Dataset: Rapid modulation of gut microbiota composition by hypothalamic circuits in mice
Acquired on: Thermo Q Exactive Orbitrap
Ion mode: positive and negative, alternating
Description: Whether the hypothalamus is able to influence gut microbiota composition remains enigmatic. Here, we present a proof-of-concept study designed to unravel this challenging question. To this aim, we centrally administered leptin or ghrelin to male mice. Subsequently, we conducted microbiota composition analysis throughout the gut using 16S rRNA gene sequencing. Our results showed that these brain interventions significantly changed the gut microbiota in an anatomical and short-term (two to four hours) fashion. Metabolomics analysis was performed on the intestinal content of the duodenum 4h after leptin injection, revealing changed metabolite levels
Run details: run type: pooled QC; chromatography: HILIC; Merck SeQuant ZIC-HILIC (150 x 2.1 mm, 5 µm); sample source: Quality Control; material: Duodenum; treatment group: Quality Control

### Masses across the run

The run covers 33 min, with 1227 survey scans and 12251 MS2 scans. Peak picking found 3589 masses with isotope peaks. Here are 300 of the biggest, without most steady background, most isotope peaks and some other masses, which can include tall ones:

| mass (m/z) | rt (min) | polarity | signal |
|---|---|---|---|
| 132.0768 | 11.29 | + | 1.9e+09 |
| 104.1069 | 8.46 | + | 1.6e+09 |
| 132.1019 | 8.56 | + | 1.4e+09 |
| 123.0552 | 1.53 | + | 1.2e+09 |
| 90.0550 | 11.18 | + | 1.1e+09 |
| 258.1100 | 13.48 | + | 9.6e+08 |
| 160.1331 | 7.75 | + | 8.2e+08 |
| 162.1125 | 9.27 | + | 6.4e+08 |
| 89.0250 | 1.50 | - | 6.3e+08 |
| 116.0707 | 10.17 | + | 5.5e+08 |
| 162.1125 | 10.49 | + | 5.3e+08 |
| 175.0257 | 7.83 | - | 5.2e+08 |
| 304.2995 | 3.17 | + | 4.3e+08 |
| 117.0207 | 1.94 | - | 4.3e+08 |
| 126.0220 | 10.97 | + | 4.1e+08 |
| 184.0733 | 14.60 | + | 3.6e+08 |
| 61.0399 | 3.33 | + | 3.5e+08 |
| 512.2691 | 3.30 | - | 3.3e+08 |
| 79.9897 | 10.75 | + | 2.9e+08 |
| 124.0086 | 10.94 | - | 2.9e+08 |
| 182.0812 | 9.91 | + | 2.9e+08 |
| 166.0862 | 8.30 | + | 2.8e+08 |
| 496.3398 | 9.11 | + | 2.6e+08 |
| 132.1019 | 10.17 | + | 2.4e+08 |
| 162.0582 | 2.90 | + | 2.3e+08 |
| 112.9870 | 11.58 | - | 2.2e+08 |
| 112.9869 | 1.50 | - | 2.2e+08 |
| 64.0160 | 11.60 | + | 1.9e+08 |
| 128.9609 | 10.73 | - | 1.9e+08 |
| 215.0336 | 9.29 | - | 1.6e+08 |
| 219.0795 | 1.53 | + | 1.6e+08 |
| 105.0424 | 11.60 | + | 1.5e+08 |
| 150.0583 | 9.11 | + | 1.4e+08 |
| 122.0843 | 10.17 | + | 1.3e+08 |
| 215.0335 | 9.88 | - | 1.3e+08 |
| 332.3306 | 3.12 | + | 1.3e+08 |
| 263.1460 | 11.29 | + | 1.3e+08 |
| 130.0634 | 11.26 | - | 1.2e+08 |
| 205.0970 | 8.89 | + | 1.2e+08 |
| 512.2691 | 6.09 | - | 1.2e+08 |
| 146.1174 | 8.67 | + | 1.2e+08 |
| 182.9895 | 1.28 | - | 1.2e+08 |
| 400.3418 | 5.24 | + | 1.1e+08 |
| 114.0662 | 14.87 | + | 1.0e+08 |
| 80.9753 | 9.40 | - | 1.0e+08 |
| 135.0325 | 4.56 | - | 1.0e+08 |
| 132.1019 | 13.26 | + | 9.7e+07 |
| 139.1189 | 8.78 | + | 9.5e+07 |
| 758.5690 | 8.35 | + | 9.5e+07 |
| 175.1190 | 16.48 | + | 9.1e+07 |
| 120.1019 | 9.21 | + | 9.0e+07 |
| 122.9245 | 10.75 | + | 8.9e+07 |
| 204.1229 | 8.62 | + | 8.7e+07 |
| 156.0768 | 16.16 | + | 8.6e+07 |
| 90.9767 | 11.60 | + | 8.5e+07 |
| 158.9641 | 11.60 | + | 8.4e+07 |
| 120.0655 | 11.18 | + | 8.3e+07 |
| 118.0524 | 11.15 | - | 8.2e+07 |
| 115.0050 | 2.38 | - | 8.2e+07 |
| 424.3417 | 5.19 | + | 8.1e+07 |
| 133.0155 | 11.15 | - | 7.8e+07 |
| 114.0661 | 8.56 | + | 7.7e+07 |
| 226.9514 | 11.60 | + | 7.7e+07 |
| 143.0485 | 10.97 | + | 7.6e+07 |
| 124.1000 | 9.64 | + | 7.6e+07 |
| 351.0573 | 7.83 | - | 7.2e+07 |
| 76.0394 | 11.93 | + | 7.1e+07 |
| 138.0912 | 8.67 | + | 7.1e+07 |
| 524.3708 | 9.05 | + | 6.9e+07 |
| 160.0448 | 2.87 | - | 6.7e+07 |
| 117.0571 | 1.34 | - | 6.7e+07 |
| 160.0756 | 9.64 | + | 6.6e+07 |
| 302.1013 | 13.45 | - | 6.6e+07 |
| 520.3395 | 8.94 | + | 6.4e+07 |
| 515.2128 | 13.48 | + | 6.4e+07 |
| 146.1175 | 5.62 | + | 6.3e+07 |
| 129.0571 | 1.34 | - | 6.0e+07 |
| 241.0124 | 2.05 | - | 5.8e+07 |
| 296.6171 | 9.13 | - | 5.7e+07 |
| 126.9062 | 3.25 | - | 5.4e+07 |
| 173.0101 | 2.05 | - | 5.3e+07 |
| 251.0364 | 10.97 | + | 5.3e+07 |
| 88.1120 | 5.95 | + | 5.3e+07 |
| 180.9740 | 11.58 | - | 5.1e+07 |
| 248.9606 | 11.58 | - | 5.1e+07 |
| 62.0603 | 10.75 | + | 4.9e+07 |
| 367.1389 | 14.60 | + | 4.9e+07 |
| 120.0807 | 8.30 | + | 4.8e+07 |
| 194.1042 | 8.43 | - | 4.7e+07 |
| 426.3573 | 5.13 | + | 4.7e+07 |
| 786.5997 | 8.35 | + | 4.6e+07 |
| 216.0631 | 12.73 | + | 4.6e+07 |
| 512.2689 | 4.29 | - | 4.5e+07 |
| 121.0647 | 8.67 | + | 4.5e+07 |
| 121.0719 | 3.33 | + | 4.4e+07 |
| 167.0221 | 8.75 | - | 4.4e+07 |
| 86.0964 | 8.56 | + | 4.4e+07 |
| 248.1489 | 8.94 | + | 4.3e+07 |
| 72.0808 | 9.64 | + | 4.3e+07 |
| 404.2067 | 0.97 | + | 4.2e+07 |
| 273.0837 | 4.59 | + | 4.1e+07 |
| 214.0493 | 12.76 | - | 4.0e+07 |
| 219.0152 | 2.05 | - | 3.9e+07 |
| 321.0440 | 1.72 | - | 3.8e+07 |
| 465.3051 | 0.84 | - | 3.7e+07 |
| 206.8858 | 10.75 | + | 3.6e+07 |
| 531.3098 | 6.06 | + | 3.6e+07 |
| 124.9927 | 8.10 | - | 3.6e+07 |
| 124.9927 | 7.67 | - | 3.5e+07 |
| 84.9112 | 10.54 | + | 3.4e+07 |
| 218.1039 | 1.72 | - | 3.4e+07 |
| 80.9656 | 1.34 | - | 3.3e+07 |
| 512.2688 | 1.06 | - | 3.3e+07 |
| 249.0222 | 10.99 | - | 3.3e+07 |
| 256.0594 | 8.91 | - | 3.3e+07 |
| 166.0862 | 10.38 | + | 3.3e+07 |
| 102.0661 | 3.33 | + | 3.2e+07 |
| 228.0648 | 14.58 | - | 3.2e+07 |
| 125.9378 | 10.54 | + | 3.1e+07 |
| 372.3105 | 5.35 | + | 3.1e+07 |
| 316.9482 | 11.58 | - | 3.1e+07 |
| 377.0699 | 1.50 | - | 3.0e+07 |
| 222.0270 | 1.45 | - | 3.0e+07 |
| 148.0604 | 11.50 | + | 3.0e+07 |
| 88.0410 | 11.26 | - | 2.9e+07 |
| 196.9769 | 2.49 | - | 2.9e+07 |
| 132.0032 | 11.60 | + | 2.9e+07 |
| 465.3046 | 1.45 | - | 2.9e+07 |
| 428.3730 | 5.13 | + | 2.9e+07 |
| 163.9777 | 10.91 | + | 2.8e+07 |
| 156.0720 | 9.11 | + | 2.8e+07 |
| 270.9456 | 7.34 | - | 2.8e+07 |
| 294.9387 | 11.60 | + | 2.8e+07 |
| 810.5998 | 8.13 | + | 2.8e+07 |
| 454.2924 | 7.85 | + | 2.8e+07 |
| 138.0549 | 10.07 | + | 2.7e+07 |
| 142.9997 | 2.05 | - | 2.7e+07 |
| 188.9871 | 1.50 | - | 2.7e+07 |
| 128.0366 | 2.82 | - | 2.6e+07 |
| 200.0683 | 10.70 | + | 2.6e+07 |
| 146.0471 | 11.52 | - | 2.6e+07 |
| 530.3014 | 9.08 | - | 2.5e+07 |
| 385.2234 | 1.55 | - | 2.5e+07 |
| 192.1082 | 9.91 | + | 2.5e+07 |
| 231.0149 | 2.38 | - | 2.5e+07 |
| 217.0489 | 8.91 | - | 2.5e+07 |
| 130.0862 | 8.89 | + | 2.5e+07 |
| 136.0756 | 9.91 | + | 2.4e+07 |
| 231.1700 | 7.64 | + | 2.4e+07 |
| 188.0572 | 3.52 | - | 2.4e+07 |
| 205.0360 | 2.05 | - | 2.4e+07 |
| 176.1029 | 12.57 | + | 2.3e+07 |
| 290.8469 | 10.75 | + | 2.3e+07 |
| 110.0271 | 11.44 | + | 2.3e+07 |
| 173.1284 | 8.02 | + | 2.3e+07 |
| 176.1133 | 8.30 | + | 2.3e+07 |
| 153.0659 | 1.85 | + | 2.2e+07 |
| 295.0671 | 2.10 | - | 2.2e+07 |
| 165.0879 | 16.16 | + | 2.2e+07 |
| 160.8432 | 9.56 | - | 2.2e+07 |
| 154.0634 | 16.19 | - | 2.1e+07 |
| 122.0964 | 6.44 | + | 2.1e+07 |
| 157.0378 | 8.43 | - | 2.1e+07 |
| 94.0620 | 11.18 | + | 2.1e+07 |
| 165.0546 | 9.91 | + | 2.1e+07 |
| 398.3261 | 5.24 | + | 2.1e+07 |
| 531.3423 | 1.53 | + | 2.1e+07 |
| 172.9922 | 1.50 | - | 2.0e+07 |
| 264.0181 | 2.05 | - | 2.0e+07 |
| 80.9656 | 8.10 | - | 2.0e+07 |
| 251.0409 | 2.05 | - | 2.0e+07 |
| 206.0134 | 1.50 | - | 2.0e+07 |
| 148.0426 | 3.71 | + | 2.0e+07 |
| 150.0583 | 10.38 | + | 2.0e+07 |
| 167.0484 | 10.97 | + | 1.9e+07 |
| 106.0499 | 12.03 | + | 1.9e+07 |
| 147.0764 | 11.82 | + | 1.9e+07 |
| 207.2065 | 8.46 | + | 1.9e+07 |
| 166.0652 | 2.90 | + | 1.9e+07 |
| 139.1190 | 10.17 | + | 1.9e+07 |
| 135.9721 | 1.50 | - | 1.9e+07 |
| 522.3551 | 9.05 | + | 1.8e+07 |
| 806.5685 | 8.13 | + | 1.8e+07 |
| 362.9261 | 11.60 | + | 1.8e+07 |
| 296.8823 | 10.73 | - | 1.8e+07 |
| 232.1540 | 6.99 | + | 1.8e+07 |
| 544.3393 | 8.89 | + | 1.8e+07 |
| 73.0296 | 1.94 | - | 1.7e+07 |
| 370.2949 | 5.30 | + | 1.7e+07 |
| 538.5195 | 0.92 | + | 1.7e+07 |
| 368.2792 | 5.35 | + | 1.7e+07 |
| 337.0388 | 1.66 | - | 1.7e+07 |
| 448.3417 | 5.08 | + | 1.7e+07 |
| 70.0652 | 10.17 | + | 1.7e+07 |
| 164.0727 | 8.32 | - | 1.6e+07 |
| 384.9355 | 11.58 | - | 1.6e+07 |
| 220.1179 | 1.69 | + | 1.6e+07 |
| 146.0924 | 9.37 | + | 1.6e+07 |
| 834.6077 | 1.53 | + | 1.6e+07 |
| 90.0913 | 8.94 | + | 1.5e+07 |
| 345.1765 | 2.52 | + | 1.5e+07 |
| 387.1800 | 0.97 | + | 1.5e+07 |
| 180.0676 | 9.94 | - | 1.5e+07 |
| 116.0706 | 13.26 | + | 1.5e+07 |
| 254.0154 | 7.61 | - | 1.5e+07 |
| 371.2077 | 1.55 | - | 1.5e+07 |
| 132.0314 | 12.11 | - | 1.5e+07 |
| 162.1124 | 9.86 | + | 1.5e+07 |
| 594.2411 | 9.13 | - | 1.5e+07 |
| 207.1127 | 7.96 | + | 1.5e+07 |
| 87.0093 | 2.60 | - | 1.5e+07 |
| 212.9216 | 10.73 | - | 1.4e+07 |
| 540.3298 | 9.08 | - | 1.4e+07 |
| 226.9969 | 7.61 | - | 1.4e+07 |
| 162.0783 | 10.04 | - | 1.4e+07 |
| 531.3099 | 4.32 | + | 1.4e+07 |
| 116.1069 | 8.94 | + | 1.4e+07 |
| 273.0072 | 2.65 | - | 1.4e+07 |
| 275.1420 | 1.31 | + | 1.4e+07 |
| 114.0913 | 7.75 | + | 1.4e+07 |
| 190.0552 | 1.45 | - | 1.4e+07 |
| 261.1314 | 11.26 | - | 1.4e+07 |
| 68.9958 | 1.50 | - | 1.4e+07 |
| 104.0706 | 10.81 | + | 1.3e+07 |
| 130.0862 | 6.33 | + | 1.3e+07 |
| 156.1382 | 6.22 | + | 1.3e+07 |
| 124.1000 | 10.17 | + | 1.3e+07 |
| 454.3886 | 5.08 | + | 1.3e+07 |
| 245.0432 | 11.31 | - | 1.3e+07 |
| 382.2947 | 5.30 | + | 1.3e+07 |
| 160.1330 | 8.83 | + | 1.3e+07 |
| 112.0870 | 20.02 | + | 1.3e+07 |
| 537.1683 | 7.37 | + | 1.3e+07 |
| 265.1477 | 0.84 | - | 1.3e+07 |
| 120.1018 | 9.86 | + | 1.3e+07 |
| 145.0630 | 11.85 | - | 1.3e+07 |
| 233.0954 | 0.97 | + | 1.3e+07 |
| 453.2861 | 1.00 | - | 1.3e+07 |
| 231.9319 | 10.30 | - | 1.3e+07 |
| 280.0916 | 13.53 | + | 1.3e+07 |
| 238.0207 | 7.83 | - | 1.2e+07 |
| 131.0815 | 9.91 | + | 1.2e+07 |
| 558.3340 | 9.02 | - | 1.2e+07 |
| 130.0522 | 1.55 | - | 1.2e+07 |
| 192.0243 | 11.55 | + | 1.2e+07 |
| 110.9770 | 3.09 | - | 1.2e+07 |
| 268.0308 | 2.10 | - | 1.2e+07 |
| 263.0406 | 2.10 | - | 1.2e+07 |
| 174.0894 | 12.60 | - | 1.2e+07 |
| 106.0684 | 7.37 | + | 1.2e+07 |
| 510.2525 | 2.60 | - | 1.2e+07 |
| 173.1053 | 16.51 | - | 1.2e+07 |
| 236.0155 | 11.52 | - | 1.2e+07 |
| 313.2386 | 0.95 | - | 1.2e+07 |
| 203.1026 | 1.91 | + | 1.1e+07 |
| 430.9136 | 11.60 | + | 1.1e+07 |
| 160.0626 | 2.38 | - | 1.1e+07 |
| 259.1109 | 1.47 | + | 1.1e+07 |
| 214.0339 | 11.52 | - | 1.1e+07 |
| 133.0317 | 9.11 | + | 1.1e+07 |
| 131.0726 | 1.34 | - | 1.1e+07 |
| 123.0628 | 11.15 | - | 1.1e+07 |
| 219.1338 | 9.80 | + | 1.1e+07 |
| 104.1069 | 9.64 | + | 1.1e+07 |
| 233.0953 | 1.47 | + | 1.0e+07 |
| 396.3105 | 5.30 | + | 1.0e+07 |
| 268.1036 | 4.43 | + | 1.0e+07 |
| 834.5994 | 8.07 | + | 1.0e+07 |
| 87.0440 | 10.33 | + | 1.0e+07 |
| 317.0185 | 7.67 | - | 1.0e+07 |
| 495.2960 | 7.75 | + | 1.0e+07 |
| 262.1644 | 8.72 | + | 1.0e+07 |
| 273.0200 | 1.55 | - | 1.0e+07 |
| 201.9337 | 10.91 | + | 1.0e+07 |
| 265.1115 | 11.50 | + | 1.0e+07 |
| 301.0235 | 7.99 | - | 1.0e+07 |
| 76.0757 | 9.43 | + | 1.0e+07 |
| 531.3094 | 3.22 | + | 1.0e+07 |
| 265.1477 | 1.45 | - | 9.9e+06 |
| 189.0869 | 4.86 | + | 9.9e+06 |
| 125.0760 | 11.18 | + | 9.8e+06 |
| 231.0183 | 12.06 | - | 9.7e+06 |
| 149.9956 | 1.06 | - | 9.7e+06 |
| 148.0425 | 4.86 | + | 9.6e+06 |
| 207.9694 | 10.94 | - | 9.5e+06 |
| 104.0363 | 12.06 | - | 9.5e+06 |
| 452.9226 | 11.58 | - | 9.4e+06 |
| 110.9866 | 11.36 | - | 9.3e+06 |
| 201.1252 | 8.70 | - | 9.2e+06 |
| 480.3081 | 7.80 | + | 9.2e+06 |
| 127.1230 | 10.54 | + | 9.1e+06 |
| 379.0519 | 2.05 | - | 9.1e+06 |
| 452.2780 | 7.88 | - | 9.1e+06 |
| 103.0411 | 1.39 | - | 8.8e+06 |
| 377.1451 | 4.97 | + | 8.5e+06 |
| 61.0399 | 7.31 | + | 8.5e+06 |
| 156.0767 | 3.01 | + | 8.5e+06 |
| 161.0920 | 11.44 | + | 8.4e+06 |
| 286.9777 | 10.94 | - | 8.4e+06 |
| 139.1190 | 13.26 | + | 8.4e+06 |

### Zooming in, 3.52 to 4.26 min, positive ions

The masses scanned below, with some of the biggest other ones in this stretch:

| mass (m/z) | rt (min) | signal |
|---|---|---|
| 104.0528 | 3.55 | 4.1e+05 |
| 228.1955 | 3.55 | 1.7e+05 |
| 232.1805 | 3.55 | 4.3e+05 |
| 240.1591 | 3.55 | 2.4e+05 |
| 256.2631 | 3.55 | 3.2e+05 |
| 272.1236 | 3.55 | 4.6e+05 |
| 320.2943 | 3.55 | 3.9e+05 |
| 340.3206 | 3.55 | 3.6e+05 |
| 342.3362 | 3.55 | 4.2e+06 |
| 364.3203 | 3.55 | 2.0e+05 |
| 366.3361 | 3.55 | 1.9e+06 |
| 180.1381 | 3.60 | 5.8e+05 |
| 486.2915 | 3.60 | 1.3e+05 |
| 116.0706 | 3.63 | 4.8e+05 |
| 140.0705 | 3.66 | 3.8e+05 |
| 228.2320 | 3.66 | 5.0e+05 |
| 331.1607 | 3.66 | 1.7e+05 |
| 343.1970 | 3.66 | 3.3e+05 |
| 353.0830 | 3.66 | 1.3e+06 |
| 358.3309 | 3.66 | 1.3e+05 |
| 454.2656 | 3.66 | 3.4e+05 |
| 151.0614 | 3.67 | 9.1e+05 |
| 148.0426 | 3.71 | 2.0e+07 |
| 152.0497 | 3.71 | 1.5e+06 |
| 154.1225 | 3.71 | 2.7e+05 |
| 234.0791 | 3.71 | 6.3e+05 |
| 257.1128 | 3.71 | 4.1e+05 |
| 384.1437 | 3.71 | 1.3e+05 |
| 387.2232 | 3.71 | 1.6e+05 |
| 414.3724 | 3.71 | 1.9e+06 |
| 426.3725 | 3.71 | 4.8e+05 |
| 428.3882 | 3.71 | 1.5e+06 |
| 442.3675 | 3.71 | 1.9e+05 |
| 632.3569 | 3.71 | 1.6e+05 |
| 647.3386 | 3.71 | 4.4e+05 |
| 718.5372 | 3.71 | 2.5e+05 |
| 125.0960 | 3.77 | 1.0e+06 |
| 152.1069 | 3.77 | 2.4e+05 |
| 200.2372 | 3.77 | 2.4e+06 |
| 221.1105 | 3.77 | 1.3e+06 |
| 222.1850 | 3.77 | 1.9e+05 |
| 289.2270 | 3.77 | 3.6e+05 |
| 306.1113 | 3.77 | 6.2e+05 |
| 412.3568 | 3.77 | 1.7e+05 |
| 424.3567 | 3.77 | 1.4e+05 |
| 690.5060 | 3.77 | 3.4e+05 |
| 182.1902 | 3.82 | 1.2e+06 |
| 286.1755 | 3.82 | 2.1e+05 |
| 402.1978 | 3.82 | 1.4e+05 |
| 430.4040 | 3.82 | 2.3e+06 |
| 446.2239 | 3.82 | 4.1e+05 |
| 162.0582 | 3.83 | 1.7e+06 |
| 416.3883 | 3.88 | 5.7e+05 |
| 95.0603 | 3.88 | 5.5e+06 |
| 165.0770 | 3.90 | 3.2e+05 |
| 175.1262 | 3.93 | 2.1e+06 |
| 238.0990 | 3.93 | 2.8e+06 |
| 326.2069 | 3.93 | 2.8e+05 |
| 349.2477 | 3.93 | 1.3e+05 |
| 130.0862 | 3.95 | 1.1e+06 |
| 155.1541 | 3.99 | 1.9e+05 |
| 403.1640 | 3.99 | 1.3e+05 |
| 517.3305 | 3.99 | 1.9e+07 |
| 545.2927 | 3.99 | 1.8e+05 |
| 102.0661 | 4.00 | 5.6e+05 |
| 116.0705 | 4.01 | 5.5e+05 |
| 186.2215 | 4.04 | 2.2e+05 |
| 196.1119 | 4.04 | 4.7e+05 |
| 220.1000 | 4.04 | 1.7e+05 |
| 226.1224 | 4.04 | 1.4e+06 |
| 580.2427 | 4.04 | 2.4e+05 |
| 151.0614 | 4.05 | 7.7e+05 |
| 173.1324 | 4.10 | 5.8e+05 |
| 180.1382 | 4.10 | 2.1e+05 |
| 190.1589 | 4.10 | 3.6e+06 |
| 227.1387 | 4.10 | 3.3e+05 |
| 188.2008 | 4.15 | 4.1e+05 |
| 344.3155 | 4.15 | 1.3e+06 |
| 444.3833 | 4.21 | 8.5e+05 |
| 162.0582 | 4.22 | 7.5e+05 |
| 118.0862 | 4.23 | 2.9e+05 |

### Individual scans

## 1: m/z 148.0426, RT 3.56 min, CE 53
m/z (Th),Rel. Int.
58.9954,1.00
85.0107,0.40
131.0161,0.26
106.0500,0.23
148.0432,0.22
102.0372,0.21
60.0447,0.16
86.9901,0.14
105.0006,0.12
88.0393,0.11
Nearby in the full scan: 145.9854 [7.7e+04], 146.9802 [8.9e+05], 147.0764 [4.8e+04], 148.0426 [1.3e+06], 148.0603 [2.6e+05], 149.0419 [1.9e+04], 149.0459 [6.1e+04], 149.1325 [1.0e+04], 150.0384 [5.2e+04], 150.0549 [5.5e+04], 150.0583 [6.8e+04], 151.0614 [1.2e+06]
Ion formula C5H10NO2S+; adduct and structure open. Class: Carboxylic acids and derivatives.
Peak assignments: 58.9954 C2H3S+ loss of C3H7NO2; 60.0447 C2H6NO+ loss of C3H4OS; 85.0107 C4H5S+ loss of CH5NO2; 86.9901 C3H3OS+ loss of C2H7NO; 88.0393 C3H6NO2+ loss of C2H4S; 102.0372 C4H8NS+ loss of CH2O2; 105.0006 C3H5O2S+ loss of C2H5N; 131.0161 C5H7O2S+ loss of NH3; 148.0432 precursor

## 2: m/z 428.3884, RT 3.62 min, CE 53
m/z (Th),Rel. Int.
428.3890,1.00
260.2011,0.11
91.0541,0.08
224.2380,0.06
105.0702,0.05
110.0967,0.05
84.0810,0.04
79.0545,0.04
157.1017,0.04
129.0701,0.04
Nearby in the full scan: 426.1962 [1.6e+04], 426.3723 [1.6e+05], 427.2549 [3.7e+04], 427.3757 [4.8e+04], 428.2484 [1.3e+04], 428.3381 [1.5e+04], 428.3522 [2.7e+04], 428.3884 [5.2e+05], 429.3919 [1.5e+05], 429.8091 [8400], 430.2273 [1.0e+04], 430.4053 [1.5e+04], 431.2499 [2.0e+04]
Level 4: C29H49NO | [M+H]+.
Peak assignments: 79.0545 C6H7+; 84.0810 C5H10N+; 91.0541 C7H7+; 105.0702 C8H9+; 110.0967 C7H12N+; 129.0701 C10H9+; 157.1017 C12H13+; 224.2380 C15H30N+; 260.2011 C17H26NO+; 428.3890 precursor

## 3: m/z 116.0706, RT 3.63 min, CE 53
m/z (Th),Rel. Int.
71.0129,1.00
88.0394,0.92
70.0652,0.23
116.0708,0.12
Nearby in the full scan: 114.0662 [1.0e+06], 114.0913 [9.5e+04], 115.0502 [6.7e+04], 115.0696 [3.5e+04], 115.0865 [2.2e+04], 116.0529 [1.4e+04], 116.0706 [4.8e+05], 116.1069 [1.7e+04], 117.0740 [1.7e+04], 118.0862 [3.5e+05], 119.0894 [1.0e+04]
Ion formula C5H10NO2+; adduct and structure open. May be an in-source fragment.
Peak assignments: 70.0652 C4H8N+ loss of CH2O2; 71.0129 C3H3O2+ loss of C2H7N; 88.0394 C3H6NO2+ loss of C2H4; 116.0708 precursor

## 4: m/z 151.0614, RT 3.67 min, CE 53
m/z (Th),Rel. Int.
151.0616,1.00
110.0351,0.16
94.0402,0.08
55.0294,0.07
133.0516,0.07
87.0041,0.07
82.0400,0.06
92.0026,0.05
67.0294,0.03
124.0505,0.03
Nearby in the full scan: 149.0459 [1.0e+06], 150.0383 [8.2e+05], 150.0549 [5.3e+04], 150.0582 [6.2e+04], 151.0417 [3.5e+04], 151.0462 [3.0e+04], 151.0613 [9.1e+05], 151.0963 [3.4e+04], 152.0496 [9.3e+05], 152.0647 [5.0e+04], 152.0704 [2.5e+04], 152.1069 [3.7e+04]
Ion formula C6H7N4O+; adduct and structure open. Class: Imidazopyrimidines.
Peak assignments: 55.0294 C2H3N2+ loss of C4H4N2O; 67.0294 C3H3N2+ loss of C3H4N2O; 82.0400 C3H4N3+ loss of C3H3NO; 94.0402 C4H4N3+ loss of C2H3NO; 110.0351 C4H4N3O+ loss of C2H3N; 124.0505 C5H6N3O+ loss of HCN; 133.0516 C6H5N4+ loss of H2O; 151.0616 precursor

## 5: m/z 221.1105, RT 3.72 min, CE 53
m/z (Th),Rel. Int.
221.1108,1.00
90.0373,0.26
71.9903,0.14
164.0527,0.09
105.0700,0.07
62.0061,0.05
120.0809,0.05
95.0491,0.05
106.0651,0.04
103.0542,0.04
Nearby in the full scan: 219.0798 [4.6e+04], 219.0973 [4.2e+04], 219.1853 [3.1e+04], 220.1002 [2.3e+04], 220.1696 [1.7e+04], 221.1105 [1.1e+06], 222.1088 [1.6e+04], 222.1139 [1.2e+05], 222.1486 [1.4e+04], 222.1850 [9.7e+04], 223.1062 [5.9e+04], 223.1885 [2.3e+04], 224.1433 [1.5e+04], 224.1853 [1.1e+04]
Xylazine, C12H16N2S, [M+H]+, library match (level 2). SMILES Cc1cccc(C)c1NC1=NCCCS1. Belongs to Benzenoids > Benzene and substituted derivatives.
Peak assignments: 62.0061 CH4NS+; 71.9903 C2H2NS+; 90.0373 C3H8NS+; 103.0542 C8H7+; 105.0700 C8H9+ (*c1c(C)cccc1C); 106.0651 C7H8N+; 120.0809 C8H10N+ (*Nc1c(C)cccc1C); 164.0527 C9H10NS+ loss of C3H7N; 221.1108 precursor

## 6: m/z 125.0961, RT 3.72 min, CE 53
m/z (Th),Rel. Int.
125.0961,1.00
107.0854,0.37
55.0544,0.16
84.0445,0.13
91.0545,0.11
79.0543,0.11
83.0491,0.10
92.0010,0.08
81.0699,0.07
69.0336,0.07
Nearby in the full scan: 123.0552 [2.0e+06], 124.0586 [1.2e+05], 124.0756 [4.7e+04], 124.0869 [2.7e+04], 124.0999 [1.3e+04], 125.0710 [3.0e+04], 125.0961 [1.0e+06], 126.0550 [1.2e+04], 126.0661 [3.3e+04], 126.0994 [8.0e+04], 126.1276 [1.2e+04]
Ion C8H13O+, likely [M+H]+ of C8H12O; structure open. Class: Organooxygen compounds.
Structure candidates for C8H12O [M+H]+, most likely first: 6-Methyl-3,5-heptadien-2-one, CC(=O)C=CC=C(C)C 6%; 3,6-dimethylcyclohex-2-en-1-one, CC1=CC(=O)C(C)CC1 5%; 2,4-Octadienal, CCCC=CC=CC=O 5%; 2-methylhepta-2,5-dien-4-one, CC=CC(=O)C=C(C)C 4%; 4-methylhepta-3,5-dien-2-one, CC=CC(C)=CC(C)=O 4%; something else 76%
Peak assignments: 55.0544 C4H7+ loss of C4H6O; 69.0336 C4H5O+ loss of C4H8; 79.0543 C6H7+ loss of C2H6O; 81.0699 C6H9+ loss of C2H4O; 83.0491 C5H7O+ loss of C3H6; 91.0545 C7H7+; 107.0854 C8H11+ loss of H2O; 125.0961 precursor

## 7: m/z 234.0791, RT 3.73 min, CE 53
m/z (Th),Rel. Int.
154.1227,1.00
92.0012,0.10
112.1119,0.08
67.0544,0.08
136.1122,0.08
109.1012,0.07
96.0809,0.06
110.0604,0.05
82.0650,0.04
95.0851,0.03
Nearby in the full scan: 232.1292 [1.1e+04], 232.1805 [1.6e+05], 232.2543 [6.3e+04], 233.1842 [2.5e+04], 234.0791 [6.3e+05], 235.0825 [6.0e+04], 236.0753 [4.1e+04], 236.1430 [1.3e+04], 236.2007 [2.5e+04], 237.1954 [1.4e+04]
Tentative composition C9H16NO4S+.
Peak assignments: 67.0544 C5H7+; 82.0650 C5H8N+; 96.0809 C6H10N+; 109.1012 C8H13+; 110.0604 C6H8NO+; 112.1119 C7H14N+; 136.1122 C9H14N+ loss of H2O4S; 154.1227 C9H16NO+ loss of SO3

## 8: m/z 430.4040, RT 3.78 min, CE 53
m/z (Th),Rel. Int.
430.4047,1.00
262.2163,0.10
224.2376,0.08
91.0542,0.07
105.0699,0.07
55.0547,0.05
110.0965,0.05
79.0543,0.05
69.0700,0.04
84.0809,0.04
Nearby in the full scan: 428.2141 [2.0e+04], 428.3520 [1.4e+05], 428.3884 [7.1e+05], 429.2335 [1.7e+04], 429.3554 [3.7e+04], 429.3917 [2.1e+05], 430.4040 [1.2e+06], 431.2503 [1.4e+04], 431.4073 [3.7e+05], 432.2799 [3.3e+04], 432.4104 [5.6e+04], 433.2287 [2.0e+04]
Formula C29H51NO ([M+H]+), rings plus double bonds: 5. No structure assigned.
Peak assignments: 55.0547 C4H7+; 69.0700 C5H9+; 79.0543 C6H7+; 84.0809 C5H10N+; 91.0542 C7H7+; 105.0699 C8H9+; 110.0965 C7H12N+; 224.2376 C15H30N+; 262.2163 C17H28NO+; 430.4047 precursor

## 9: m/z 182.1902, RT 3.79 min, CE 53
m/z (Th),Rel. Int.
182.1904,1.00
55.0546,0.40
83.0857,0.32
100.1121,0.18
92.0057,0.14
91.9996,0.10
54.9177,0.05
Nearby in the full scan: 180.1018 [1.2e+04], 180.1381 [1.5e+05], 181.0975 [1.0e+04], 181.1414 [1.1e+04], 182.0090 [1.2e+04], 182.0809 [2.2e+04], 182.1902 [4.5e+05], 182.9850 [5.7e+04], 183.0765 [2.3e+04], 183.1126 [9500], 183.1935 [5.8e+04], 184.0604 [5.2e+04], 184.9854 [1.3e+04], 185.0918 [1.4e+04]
Ion formula C12H24N+; adduct and structure open. Class: Organonitrogen compounds.
Peak assignments: 55.0546 C4H7+; 83.0857 C6H11+ loss of C6H13N; 100.1121 C6H14N+ loss of C6H10; 182.1904 precursor

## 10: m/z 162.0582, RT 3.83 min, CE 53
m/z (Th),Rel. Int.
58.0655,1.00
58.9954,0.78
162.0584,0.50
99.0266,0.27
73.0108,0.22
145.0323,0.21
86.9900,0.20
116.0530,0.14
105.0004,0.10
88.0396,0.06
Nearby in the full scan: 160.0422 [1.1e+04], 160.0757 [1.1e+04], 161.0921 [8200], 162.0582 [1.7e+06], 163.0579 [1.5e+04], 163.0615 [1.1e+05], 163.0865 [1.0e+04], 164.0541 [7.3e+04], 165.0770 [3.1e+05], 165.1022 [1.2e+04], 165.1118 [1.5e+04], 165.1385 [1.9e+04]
Ion C6H12NO2S+, likely [M+H]+ of C6H11NO2S; structure open. Class: Carboxylic acids and derivatives.
Structure candidates for C6H11NO2S [M+H]+, most likely first: CC1(C)NC(C(=O)O)CS1 29%; 2-ethyl-1,3-thiazolidine-4-carboxylic acid, CCC1NC(C(=O)O)CS1 24%; 6-methylthiomorpholine-3-carboxylic acid, CC1CNC(C(=O)O)CS1 4%; something else 43%
Peak assignments: 58.0655 C3H8N+; 58.9954 C2H3S+; 73.0108 C3H5S+ loss of C3H7NO2; 86.9900 C3H3OS+ loss of C3H9NO; 88.0396 C3H6NO2+ loss of C3H6S; 99.0266 C5H7S+ loss of CH5NO2; 105.0004 C3H5O2S+ loss of C3H7N; 116.0530 C5H10NS+ loss of CH2O2; 145.0323 C6H9O2S+ loss of NH3; 162.0584 precursor

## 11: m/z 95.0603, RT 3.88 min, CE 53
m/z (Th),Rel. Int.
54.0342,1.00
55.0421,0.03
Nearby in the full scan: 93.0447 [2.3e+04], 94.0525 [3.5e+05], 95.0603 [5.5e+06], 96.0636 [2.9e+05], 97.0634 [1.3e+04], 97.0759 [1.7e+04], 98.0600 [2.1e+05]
Ion formula C5H7N2+; adduct and structure open.
Peak assignments: 54.0342 C3H4N+ loss of C2H3N

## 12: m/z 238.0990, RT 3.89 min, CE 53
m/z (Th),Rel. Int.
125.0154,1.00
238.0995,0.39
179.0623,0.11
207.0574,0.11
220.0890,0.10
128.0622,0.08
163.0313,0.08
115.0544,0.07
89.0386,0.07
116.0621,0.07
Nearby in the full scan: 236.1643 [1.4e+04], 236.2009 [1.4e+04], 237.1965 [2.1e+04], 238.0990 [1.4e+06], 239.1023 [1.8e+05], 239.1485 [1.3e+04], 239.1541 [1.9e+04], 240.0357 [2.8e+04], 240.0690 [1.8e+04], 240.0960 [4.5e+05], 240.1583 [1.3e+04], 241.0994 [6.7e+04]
[M+H]+ of Ketamine (C13H16ClNO); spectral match. CNC1(c2ccccc2Cl)CCCCC1=O. Compound class: Benzenoids > Benzene and substituted derivatives.
Peak assignments: 115.0544 C9H7+; 125.0154 C7H6Cl+ chlorobenzyl; 163.0313 C10H8Cl+ loss of C3H9NO; 179.0623 C11H12Cl+ loss of C2H5NO; 207.0574 C12H12ClO+ loss of CH5N; 220.0890 C13H15ClN+ loss of H2O; 238.0995 precursor

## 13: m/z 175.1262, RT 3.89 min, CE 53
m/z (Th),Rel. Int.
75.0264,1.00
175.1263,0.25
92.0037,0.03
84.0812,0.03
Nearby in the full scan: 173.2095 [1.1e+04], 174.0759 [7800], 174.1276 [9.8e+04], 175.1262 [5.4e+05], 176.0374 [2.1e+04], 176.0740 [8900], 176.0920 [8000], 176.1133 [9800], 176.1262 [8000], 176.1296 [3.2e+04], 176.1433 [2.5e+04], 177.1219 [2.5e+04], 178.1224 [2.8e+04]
Ion C8H19N2S+, likely [M+H]+ of C8H18N2S; structure open.
Peak assignments: 75.0264 C3H7S+; 175.1263 precursor

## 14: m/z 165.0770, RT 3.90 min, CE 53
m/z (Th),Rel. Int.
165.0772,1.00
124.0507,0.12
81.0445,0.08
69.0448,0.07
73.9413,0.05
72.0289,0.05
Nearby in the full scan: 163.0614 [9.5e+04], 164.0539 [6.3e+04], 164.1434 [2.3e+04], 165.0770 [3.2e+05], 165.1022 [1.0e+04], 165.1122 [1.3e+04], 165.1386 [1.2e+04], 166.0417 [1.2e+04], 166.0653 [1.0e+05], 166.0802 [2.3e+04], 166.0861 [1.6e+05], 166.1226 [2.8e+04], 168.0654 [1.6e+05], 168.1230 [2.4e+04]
Ion formula C7H9N4O+; adduct and structure open.
Peak assignments: 69.0448 C3H5N2+ loss of C4H4N2O; 81.0445 C4H5N2+ loss of C3H4N2O; 124.0507 C5H6N3O+ loss of C2H3N; 165.0772 precursor

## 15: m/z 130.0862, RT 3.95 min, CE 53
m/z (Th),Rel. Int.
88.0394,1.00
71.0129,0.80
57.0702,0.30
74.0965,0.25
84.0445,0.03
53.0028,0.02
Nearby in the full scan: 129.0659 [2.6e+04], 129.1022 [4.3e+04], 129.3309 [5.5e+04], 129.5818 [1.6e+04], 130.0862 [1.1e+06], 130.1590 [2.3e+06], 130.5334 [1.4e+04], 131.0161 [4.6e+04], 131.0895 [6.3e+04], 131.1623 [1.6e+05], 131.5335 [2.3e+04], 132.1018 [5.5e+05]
Ion C6H12NO2+, likely [M+H]+ of C6H11NO2; structure open.
Structure candidates for C6H11NO2 [M+H]+, most likely first: CC(C)NC(=O)C=CO (in silico) 9%; 3-propoxyprop-2-enamide, CCCOC=CC(N)=O 3%; 3-hydroxy-N-propylprop-2-enamide, CCCNC(=O)C=CO 3%; something else 85%
Peak assignments: 57.0702 C4H9+ loss of C2H3NO2; 71.0129 C3H3O2+ loss of C3H9N; 74.0965 C4H12N+ loss of C2O2; 88.0394 C3H6NO2+ loss of C3H6

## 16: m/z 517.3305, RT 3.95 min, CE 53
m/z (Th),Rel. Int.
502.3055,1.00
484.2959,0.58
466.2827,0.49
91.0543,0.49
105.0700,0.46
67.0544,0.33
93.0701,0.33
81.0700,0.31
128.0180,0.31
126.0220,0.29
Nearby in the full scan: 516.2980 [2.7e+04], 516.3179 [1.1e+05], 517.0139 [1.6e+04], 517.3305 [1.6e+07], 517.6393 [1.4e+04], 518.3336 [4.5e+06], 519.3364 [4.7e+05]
Tentative composition C26H49N2O6S+.
Peak assignments: 67.0544 C5H7+; 81.0700 C6H9+; 91.0543 C7H7+; 93.0701 C7H9+; 105.0700 C8H9+; 126.0220 C2H8NO3S+; 484.2959 C25H44N2O5S+•

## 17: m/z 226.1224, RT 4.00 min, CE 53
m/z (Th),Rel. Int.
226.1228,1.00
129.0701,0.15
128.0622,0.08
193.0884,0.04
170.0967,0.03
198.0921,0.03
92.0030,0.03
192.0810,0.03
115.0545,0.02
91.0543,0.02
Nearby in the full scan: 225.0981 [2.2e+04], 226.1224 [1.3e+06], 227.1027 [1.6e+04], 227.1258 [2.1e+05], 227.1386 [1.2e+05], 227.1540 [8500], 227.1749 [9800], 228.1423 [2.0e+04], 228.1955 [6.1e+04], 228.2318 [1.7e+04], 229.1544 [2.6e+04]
Ion C15H16NO+, likely [M+H]+ of C15H15NO; structure open.
Peak assignments: 91.0543 C7H7+; 115.0545 C9H7+; 128.0622 C10H8+•; 129.0701 C10H9+ loss of C5H7NO; 170.0967 C12H12N+ loss of C3H4O; 192.0810 C14H10N+; 193.0884 C14H11N+•; 198.0921 C13H12NO+ loss of C2H4; 226.1228 precursor

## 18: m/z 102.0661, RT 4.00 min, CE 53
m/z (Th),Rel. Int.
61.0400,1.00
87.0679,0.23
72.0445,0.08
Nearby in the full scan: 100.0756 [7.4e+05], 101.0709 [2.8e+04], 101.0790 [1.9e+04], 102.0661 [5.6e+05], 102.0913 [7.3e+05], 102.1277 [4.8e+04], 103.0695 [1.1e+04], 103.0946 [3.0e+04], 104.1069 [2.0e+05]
Ion formula C3H8N3O+; adduct and structure open.

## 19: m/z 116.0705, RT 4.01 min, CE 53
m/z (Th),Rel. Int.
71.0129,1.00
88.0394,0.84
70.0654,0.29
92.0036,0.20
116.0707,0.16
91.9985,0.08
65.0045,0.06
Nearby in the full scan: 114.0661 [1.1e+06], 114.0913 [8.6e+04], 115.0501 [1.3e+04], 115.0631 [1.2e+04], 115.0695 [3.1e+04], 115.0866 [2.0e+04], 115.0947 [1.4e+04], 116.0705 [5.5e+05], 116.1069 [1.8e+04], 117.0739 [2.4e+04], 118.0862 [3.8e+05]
Ion C5H10NO2+, likely [M+H]+ of C5H9NO2; structure open.
Peak assignments: 70.0654 C4H8N+ loss of CH2O2; 71.0129 C3H3O2+ loss of C2H7N; 88.0394 C3H6NO2+ loss of C2H4; 116.0707 precursor

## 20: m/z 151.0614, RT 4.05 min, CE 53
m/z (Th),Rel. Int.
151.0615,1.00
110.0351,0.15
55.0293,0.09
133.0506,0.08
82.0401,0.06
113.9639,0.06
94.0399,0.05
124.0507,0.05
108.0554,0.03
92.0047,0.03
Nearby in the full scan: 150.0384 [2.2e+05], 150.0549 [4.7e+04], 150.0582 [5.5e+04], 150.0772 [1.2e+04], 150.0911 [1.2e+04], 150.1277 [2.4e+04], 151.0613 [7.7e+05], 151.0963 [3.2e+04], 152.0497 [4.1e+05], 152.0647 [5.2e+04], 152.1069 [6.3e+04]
Ion formula C6H7N4O+; adduct and structure open. Class: Imidazopyrimidines.
Peak assignments: 55.0293 C2H3N2+ loss of C4H4N2O; 82.0401 C3H4N3+ loss of C3H3NO; 94.0399 C4H4N3+ loss of C2H3NO; 108.0554 C5H6N3+ loss of HNCO; 110.0351 C4H4N3O+ loss of C2H3N; 124.0507 C5H6N3O+ loss of HCN; 133.0506 C6H5N4+ loss of H2O; 151.0615 precursor

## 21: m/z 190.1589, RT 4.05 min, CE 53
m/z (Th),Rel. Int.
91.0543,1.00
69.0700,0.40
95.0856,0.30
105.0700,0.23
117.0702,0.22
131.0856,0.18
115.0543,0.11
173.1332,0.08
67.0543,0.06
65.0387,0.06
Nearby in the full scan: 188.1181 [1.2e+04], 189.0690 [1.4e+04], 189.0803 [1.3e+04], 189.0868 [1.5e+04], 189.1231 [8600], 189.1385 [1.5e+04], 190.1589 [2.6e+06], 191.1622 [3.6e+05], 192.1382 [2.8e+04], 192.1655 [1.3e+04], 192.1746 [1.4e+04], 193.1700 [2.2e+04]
Ion formula C13H20N+; adduct and structure open.
Peak assignments: 65.0387 C5H5+; 67.0543 C5H7+; 69.0700 C5H9+; 91.0543 C7H7+ loss of C6H13N; 95.0856 C7H11+ loss of C6H9N; 105.0700 C8H9+ loss of C5H11N; 117.0702 C9H9+ loss of C4H11N; 131.0856 C10H11+ loss of C3H9N; 173.1332 C13H17+ loss of NH3

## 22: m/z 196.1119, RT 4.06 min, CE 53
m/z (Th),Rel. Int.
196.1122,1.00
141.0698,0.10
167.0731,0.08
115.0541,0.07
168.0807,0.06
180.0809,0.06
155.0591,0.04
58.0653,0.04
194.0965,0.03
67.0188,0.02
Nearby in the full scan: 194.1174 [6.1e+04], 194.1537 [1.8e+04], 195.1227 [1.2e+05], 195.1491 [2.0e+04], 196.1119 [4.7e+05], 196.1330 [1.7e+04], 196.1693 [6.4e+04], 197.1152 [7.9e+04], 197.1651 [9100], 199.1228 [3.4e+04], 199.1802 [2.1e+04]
Ion formula C14H14N+; adduct and structure open.
Peak assignments: 58.0653 C3H8N+; 115.0541 C9H7+ loss of C5H7N; 141.0698 C11H9+ loss of C3H5N; 167.0731 C12H9N+•; 168.0807 C12H10N+ loss of C2H4; 180.0809 C13H10N+ loss of CH4; 196.1122 precursor

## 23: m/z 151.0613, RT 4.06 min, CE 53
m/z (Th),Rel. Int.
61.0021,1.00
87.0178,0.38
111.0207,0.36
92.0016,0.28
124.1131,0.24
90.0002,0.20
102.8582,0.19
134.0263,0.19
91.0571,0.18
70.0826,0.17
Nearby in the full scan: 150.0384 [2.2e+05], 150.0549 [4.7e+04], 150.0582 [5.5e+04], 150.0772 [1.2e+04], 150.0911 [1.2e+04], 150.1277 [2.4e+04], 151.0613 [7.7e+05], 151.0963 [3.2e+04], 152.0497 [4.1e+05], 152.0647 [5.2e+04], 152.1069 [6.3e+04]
Ion formula C6H7N4O+; adduct and structure open. A better scan would help confirm this. Some main peaks are unassigned, so the spectrum may be mixed.

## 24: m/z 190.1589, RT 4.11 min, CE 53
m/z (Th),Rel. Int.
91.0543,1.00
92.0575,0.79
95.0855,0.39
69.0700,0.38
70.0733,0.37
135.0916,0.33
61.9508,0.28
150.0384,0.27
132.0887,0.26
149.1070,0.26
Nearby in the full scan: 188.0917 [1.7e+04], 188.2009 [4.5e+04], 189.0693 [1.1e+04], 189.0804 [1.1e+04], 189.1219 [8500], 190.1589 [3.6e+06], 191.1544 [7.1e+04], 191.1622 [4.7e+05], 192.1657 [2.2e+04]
Ion formula C13H20N+; adduct and structure open. A better scan would help confirm this. Some main peaks are unassigned, so the spectrum may be mixed.

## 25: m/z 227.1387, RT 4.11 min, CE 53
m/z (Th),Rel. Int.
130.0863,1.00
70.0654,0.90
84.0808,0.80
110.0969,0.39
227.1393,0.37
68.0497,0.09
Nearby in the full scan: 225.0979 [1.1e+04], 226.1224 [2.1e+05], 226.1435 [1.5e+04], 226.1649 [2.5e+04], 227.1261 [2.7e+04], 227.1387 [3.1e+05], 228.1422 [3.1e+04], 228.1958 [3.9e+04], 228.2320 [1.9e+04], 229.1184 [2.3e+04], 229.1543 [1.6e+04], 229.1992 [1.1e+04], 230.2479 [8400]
Ion C11H19N2O3+, likely [M+H]+ of C11H18N2O3; structure open. Class: Carboxylic acids and derivatives.
Peak assignments: 68.0497 C4H6N+; 70.0654 C4H8N+; 84.0808 C5H10N+; 110.0969 C7H12N+; 130.0863 C6H12NO2+ loss of C5H7NO; 227.1393 precursor

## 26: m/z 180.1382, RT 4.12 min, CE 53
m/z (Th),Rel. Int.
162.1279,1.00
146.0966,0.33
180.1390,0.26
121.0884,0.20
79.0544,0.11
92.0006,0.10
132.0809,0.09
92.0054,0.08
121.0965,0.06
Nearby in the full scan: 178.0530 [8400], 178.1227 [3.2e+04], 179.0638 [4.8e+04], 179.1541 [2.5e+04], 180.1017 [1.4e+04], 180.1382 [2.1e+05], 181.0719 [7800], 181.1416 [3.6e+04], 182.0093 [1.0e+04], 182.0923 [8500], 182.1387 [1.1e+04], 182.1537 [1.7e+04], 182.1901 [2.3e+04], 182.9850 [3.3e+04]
Ion formula C11H18NO+; adduct and structure open.
Peak assignments: 79.0544 C6H7+; 121.0884 C8H11N+•; 132.0809 C9H10N+; 146.0966 C10H12N+; 162.1279 C11H16N+ loss of H2O; 180.1390 precursor

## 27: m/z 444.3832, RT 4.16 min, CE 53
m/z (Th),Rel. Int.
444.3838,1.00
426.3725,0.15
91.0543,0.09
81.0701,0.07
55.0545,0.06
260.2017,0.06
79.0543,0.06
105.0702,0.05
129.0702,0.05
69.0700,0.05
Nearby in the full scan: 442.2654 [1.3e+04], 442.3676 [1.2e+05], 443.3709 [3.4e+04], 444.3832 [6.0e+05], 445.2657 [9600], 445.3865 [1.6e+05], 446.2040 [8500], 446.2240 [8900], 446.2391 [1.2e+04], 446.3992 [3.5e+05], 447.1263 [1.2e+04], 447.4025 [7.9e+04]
Tentative composition C29H50NO2+.
Peak assignments: 55.0545 C4H7+; 69.0700 C5H9+; 79.0543 C6H7+; 81.0701 C6H9+; 91.0543 C7H7+; 105.0702 C8H9+; 129.0702 C10H9+; 260.2017 C17H26NO+; 426.3725 C29H48NO+ loss of H2O; 444.3838 precursor

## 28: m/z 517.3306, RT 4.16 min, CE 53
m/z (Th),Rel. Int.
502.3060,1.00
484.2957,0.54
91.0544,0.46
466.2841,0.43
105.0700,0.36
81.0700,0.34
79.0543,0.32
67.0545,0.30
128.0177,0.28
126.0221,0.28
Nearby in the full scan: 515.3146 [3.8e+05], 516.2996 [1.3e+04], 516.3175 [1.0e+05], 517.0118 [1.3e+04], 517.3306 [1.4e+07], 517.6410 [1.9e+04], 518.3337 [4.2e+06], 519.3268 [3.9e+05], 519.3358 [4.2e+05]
Tentative composition C26H49N2O6S+.
Peak assignments: 67.0545 C5H7+; 79.0543 C6H7+; 81.0700 C6H9+; 91.0544 C7H7+; 105.0700 C8H9+; 126.0221 C2H8NO3S+; 484.2957 C25H44N2O5S+•

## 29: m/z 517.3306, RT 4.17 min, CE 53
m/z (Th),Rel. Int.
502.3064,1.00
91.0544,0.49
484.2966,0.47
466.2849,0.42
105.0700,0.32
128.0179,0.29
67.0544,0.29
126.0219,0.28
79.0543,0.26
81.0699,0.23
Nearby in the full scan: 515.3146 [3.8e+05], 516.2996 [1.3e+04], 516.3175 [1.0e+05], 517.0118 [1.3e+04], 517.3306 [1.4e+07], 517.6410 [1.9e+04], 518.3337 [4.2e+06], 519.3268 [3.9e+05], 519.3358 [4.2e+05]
Ion C26H49N2O6S+, likely [M+NH4]+ of C26H45NO6S; structure open.
Structure candidates for C26H45NO6S [M+NH4]+, most likely first: Taurodeoxycholic acid, CC(CCC(=O)NCCS(=O)(=O)O)C1CCC2C3CCC4CC(O)CCC4(C)C3CC(O)C12C 11%; something else 89%
Peak assignments: 67.0544 C5H7+; 79.0543 C6H7+; 81.0699 C6H9+; 91.0544 C7H7+; 105.0700 C8H9+; 126.0219 C2H8NO3S+; 484.2966 C25H44N2O5S+•; 502.3064 C25H46N2O6S+•

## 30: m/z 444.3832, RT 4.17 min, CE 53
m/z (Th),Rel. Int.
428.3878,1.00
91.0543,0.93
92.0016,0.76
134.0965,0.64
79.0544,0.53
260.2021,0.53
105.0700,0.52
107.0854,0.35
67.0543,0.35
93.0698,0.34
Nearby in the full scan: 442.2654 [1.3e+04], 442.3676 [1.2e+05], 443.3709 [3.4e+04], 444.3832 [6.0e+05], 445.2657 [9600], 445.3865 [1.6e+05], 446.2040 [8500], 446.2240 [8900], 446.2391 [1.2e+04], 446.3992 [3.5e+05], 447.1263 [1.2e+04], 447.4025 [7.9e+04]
Tentative composition C29H50NO2+. A better scan would help confirm this.
Peak assignments: 67.0543 C5H7+; 79.0544 C6H7+; 91.0543 C7H7+; 93.0698 C7H9+; 105.0700 C8H9+; 107.0854 C8H11+; 134.0965 C9H12N+; 260.2021 C17H26NO+

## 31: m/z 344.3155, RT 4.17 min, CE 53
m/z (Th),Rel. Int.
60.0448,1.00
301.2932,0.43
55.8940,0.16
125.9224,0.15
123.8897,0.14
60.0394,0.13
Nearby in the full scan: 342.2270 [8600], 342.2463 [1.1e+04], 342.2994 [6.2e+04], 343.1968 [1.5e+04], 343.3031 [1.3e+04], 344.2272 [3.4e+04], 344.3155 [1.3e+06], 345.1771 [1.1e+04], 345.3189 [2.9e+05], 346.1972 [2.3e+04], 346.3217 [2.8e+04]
Ion formula C20H42NO3+; adduct and structure open. Some main peaks are unassigned, so the spectrum may be mixed.

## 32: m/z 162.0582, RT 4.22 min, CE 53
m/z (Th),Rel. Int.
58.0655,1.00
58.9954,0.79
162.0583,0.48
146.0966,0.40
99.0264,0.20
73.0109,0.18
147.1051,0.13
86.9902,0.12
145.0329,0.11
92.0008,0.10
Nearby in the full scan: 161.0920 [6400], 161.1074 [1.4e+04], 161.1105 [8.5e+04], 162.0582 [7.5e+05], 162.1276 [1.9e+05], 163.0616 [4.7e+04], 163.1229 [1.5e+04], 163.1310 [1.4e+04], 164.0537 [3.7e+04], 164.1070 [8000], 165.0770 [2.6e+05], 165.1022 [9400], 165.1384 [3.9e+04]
Ion C6H12NO2S+, likely [M+H]+ of C6H11NO2S; structure open. Class: Carboxylic acids and derivatives.
Structure candidates for C6H11NO2S [M+H]+, most likely first: CC1(C)NC(C(=O)O)CS1 29%; 2-ethyl-1,3-thiazolidine-4-carboxylic acid, CCC1NC(C(=O)O)CS1 24%; 6-methylthiomorpholine-3-carboxylic acid, CC1CNC(C(=O)O)CS1 4%; something else 43%
Peak assignments: 58.0655 C3H8N+; 58.9954 C2H3S+; 73.0109 C3H5S+ loss of C3H7NO2; 86.9902 C3H3OS+ loss of C3H9NO; 99.0264 C5H7S+ loss of CH5NO2; 162.0583 precursor

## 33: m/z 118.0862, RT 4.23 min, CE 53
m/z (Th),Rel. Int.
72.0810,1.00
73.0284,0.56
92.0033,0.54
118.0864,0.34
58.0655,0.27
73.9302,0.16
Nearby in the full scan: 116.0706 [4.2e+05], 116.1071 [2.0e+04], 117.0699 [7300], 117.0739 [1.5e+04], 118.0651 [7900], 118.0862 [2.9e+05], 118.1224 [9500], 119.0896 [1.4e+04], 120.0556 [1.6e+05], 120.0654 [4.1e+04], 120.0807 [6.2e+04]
Ion formula C5H12NO2+; adduct and structure open. Class: Carboxylic acids and derivatives.
Peak assignments: 58.0655 C3H8N+ loss of C2H4O2; 72.0810 C4H10N+ loss of CH2O2; 73.0284 C3H5O2+ loss of C2H7N; 118.0864 precursor

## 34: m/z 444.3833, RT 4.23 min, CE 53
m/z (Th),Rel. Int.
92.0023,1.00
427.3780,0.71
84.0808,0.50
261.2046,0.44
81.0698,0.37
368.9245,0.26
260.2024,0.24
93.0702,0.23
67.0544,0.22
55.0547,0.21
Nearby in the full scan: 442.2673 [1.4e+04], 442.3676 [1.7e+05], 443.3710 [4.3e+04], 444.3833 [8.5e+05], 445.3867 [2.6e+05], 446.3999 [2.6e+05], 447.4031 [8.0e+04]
Tentative composition C29H50NO2+. A better scan would help confirm this.

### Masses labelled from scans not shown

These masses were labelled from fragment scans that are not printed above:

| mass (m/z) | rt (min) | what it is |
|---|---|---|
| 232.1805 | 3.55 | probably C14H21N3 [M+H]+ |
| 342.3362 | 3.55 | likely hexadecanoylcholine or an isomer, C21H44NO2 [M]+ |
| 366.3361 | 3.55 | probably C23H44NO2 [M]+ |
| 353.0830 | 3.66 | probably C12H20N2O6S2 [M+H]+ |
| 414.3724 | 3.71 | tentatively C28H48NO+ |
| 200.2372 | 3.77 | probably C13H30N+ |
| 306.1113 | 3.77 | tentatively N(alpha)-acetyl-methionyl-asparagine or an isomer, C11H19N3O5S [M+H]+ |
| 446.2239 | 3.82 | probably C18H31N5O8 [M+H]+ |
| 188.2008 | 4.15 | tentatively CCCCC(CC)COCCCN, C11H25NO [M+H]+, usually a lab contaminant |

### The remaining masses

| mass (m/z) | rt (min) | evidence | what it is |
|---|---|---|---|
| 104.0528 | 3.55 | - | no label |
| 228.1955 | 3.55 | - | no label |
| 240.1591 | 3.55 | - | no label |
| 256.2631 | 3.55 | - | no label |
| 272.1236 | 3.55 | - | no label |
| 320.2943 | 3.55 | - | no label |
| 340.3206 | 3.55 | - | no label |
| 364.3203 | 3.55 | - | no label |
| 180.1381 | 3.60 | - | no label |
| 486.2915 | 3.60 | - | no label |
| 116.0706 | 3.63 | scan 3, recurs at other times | C5H10NO2+ (perhaps background, or a peak's tail) |
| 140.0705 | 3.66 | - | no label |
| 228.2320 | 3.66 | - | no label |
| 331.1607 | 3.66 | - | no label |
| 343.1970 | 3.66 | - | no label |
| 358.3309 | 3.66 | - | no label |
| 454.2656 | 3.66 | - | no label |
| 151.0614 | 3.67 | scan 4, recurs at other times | C6H7N4O+ (perhaps background, or a peak's tail) |
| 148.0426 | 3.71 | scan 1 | C5H10NO2S+ |
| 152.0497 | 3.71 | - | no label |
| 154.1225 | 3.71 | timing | probably an in-source fragment of the molecule that gives 234.0791 (tentatively C9H16NO4S+) |
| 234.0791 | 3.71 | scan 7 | tentatively C9H16NO4S+ |
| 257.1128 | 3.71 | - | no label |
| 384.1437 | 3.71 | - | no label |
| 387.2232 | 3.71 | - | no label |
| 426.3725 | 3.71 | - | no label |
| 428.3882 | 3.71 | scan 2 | probably C29H49NO [M+H]+ |
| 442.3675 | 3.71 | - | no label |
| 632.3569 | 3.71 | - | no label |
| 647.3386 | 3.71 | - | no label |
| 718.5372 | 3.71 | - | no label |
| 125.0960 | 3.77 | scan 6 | probably C8H12O [M+H]+ |
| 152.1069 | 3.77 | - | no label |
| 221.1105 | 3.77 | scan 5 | putatively Xylazine, C12H16N2S [M+H]+ |
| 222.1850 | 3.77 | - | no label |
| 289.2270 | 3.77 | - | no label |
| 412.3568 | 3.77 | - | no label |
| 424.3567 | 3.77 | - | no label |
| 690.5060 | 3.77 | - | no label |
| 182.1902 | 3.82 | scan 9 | C12H24N+ |
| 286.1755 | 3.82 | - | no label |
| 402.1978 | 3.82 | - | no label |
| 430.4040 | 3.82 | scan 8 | probably C29H51NO [M+H]+ |
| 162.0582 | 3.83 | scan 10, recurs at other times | probably C6H11NO2S [M+H]+ (perhaps background, or a peak's tail) |
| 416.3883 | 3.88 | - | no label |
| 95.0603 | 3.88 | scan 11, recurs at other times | C5H7N2+ (perhaps background, or a peak's tail) |
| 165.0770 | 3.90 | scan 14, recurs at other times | C7H9N4O+ (perhaps background, or a peak's tail) |
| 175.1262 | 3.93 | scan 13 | probably C8H18N2S [M+H]+ |
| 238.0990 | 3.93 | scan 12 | putatively Ketamine, C13H16ClNO [M+H]+ |
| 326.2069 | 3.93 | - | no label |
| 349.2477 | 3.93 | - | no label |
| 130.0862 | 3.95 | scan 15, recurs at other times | probably C6H11NO2 [M+H]+ (perhaps background, or a peak's tail) |
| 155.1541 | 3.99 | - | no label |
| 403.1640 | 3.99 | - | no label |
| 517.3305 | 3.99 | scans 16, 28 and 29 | probably C26H45NO6S [M+NH4]+ |
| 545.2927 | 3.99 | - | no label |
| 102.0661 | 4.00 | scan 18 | C3H8N3O+ |
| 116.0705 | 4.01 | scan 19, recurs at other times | probably C5H9NO2 [M+H]+ (perhaps background, or a peak's tail) |
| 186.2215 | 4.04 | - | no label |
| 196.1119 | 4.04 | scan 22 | C14H14N+ |
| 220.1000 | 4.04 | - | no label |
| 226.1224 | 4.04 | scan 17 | probably C15H15NO [M+H]+ |
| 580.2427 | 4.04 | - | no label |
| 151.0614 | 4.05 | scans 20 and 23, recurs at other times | C6H7N4O+ (perhaps background, or a peak's tail) |
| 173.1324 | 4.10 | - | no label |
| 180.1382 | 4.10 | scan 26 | C11H18NO+ |
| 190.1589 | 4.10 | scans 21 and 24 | C13H20N+ |
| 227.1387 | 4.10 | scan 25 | probably C11H18N2O3 [M+H]+ |
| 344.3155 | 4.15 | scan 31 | probably C20H42NO3+ (the spectrum may be mixed) |
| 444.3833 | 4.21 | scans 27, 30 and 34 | tentatively C29H50NO2+ |
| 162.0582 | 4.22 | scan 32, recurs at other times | probably C6H11NO2S [M+H]+ (perhaps background, or a peak's tail) |
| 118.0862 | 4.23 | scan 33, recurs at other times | C5H12NO2+ (perhaps background, or a peak's tail) |